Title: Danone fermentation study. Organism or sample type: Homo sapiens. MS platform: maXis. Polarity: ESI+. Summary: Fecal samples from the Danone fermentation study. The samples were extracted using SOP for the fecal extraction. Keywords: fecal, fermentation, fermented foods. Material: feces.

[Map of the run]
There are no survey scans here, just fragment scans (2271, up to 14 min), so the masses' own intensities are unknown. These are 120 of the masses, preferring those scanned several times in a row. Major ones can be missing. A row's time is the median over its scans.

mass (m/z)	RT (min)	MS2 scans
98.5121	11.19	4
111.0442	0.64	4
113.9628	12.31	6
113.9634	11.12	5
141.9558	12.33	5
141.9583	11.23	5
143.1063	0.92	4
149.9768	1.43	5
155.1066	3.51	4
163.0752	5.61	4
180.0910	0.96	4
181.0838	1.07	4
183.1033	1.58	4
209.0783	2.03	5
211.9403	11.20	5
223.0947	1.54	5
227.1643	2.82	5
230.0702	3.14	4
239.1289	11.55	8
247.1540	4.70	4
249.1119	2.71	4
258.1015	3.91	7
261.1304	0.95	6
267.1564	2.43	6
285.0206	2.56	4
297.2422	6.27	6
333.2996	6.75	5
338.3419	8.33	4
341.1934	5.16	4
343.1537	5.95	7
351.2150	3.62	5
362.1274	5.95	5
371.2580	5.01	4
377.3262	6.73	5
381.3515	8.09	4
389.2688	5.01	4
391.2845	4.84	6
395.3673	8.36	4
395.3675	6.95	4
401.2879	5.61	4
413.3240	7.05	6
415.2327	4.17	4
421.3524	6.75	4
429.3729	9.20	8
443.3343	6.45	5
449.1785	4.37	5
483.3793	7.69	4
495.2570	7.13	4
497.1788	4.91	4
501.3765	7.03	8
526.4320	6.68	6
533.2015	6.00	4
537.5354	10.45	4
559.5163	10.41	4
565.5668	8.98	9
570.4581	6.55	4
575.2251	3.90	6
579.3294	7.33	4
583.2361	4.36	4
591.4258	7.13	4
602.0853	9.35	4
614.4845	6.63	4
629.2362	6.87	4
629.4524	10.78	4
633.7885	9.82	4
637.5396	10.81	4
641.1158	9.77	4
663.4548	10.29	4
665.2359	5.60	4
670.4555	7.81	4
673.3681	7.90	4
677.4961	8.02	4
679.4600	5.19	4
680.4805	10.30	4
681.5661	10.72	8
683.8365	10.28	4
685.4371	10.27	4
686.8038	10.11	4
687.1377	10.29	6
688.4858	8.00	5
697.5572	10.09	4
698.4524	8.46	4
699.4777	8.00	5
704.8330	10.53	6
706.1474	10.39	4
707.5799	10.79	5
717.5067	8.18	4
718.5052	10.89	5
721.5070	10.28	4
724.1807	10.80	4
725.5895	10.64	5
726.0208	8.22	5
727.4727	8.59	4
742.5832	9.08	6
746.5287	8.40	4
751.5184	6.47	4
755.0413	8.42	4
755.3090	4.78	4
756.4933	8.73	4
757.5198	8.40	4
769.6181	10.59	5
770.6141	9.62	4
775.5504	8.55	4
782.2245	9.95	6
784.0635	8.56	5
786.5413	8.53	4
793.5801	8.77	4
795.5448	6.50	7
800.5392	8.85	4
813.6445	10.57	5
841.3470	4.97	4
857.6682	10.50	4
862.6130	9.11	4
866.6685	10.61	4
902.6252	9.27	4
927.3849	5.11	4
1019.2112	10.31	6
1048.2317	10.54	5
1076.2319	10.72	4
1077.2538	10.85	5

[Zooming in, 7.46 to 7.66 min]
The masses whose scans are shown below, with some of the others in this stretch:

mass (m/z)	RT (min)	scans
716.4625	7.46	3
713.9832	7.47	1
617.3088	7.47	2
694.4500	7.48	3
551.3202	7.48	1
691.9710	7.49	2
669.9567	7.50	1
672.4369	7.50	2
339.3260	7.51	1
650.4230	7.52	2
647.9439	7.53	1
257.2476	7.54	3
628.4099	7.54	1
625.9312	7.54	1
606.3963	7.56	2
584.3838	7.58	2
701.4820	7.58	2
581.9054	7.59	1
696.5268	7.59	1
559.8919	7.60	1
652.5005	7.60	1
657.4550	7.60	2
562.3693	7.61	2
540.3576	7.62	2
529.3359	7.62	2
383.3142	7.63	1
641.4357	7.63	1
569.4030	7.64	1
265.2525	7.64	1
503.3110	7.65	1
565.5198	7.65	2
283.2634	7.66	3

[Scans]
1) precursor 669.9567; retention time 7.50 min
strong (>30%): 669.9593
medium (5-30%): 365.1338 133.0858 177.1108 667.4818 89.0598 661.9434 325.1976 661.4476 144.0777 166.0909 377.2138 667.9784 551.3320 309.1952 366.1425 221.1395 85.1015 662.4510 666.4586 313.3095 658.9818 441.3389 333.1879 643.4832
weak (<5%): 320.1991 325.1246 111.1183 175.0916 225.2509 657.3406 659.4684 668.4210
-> Fragments with one fitting formula: 133.0858 C6H13O3+, 89.0598 C4H9O2+, 85.1015 C6H13+.

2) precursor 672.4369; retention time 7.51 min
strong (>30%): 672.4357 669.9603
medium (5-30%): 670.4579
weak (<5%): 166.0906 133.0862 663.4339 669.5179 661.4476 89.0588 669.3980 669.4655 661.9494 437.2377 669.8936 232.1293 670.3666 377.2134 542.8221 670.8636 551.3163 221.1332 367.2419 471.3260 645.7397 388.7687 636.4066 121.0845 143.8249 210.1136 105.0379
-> Fragments with one fitting formula: 133.0862 C6H13O3+, 89.0588 C4H9O2+.

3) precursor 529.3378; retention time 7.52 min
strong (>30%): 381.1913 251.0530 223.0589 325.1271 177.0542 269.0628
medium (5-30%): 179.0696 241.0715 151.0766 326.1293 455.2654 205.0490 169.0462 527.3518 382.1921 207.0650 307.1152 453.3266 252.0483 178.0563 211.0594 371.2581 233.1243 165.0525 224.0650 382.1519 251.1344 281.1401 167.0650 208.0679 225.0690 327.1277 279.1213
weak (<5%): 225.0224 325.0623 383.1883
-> Tentative composition C28H49O9+.

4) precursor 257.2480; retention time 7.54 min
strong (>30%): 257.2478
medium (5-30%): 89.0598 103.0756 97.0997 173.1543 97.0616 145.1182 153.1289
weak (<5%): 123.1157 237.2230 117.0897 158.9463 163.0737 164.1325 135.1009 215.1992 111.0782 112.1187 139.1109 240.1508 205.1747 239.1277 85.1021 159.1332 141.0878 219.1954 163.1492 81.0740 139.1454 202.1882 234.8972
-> Ion C16H33O2+, likely [M+H]+ of C16H32O2; structure open.

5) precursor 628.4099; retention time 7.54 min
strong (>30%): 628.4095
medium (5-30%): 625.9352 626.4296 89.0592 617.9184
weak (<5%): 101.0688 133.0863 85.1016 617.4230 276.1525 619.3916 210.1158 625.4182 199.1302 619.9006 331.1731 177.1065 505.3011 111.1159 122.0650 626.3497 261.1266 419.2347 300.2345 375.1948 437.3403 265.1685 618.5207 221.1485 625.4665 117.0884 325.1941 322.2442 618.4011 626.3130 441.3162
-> Fragments with one fitting formula: 133.0863 C6H13O3+, 111.1159 C8H15+, 89.0592 C4H9O2+, 85.1016 C6H13+.

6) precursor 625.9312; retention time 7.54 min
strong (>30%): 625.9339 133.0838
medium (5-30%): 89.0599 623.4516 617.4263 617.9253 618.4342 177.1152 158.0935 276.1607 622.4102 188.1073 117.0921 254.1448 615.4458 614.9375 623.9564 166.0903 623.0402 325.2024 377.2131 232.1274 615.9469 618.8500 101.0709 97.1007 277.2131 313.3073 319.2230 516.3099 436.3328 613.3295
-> Fragments with one fitting formula: 101.0709 C4H9N2O+, 97.1007 C7H13+, 89.0599 C4H9O2+.

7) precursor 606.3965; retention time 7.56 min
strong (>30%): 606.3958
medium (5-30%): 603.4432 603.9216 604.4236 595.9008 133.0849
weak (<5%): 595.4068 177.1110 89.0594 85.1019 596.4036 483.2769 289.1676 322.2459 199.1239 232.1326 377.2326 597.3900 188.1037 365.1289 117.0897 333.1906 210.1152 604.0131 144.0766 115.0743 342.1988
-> Fragments with one fitting formula: 89.0594 C4H9O2+, 85.1019 C6H13+.

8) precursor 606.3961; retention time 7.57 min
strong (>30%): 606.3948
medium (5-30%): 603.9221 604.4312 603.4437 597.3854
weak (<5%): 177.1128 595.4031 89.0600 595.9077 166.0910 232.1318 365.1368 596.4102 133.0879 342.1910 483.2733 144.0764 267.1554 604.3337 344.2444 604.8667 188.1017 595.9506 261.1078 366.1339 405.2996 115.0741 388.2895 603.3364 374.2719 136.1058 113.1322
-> Fragments with one fitting formula: 144.0764 C5H10N3O2+, 113.1322 C8H17+, 89.0600 C4H9O2+.

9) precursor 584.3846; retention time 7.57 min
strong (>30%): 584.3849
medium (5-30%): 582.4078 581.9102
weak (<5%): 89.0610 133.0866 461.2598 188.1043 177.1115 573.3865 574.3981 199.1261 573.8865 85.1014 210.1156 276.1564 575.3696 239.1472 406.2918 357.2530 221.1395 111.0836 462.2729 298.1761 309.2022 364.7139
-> Fragments with one fitting formula: 133.0866 C6H13O3+, 85.1014 C6H13+.

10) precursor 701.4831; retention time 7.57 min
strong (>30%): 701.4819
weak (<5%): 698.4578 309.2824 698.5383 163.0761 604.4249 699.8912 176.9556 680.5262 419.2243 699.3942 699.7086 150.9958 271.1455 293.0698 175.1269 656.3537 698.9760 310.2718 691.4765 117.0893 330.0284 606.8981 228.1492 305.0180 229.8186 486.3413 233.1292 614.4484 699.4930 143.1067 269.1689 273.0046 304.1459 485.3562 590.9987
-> Tentative composition C36H70NaO11+. This scan alone may not settle the call.

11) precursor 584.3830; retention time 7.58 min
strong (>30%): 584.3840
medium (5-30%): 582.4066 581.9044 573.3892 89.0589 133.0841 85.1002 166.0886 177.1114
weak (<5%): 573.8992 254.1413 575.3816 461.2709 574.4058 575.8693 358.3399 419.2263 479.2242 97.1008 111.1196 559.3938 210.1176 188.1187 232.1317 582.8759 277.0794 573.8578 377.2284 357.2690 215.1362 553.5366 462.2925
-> Fragments with one fitting formula: 97.1008 C7H13+, 89.0589 C4H9O2+, 85.1002 C6H13+.

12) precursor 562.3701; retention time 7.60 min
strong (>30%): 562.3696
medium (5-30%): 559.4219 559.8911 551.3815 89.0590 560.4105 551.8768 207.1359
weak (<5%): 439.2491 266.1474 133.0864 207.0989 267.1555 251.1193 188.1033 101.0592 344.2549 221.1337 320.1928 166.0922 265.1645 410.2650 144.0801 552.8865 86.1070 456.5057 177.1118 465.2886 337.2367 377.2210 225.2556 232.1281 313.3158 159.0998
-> Fragments with one fitting formula: 144.0801 C10H10N+, 133.0864 C6H13O3+, 89.0590 C4H9O2+.

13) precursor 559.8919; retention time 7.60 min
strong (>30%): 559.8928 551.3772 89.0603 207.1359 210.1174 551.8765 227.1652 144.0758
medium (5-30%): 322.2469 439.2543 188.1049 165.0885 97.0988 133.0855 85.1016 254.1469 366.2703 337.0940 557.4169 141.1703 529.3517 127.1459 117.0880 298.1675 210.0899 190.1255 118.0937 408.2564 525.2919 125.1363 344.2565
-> Fragments with one fitting formula: 144.0758 C5H10N3O2+, 89.0603 C4H9O2+, 85.1016 C6H13+.

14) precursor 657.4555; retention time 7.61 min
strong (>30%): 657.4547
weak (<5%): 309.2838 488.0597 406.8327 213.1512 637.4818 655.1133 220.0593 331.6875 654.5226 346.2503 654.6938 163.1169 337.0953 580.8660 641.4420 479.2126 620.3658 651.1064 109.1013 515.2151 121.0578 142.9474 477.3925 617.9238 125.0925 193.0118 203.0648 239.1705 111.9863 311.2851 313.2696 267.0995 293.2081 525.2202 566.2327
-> Neutral losses: C6H12O6 to 477.3925. The ion is C34H66NaO10+. Another ion of the same compound would help confirm this.

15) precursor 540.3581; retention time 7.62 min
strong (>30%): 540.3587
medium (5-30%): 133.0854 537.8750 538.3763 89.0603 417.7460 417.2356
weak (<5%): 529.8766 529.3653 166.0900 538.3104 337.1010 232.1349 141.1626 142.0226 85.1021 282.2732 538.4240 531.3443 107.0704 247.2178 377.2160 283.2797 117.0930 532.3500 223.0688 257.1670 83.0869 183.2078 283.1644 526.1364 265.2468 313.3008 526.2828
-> Fragments with one fitting formula: 107.0704 C4H11O3+, 89.0603 C4H9O2+.

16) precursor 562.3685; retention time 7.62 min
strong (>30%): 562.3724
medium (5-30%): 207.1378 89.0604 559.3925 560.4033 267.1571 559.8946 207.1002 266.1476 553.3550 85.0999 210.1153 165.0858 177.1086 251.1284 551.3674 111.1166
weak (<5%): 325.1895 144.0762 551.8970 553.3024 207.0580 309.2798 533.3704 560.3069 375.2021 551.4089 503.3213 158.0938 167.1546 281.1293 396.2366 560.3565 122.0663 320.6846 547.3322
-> Fragments with one fitting formula: 167.1546 C10H19N2+, 144.0762 C5H10N3O2+, 111.1166 C8H15+, 89.0604 C4H9O2+.

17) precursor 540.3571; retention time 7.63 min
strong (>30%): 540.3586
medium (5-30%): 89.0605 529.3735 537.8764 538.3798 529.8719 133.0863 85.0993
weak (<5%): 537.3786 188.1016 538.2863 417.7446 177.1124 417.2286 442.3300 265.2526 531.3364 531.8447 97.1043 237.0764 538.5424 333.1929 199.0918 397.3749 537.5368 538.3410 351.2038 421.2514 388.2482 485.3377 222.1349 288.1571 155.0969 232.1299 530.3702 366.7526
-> Fragments with one fitting formula: 133.0863 C6H13O3+, 89.0605 C4H9O2+.

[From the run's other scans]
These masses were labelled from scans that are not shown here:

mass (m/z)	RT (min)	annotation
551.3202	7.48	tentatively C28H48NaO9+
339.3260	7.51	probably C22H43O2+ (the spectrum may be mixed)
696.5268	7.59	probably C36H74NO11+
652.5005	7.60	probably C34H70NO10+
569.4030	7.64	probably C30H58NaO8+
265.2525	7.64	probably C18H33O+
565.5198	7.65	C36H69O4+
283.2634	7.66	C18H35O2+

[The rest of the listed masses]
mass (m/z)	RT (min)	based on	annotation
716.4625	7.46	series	likely a PEG-type polymer or detergent, in a series with steps of C2H4O
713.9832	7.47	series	likely a PEG-type polymer or detergent, in a series with steps of C2H4O
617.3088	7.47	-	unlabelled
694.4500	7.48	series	likely a PEG-type polymer or detergent, in a series with steps of C2H4O
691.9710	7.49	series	likely a PEG-type polymer or detergent, in a series with steps of C2H4O
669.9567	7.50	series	likely a PEG-type polymer or detergent, in a series with steps of C2H4O
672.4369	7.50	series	likely a PEG-type polymer or detergent, in a series with steps of C2H4O
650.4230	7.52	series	likely a PEG-type polymer or detergent, in a series with steps of C2H4O
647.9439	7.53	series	likely a PEG-type polymer or detergent, in a series with steps of C2H4O
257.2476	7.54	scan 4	probably C16H32O2 [M+H]+
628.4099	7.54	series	likely a PEG-type polymer or detergent, in a series with steps of C2H4O
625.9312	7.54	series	likely a PEG-type polymer or detergent, in a series with steps of C2H4O
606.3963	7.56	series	likely a PEG-type polymer or detergent, in a series with steps of C2H4O
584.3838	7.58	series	likely a PEG-type polymer or detergent, in a series with steps of C2H4O
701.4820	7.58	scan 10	tentatively C36H70NaO11+
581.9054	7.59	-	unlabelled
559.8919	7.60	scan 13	unlabelled
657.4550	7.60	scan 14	probably C34H66NaO10+
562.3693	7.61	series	likely a PEG-type polymer or detergent, in a series with steps of C2H4O
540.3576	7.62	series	likely a PEG-type polymer or detergent, in a series with steps of C2H4O
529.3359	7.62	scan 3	tentatively C28H49O9+
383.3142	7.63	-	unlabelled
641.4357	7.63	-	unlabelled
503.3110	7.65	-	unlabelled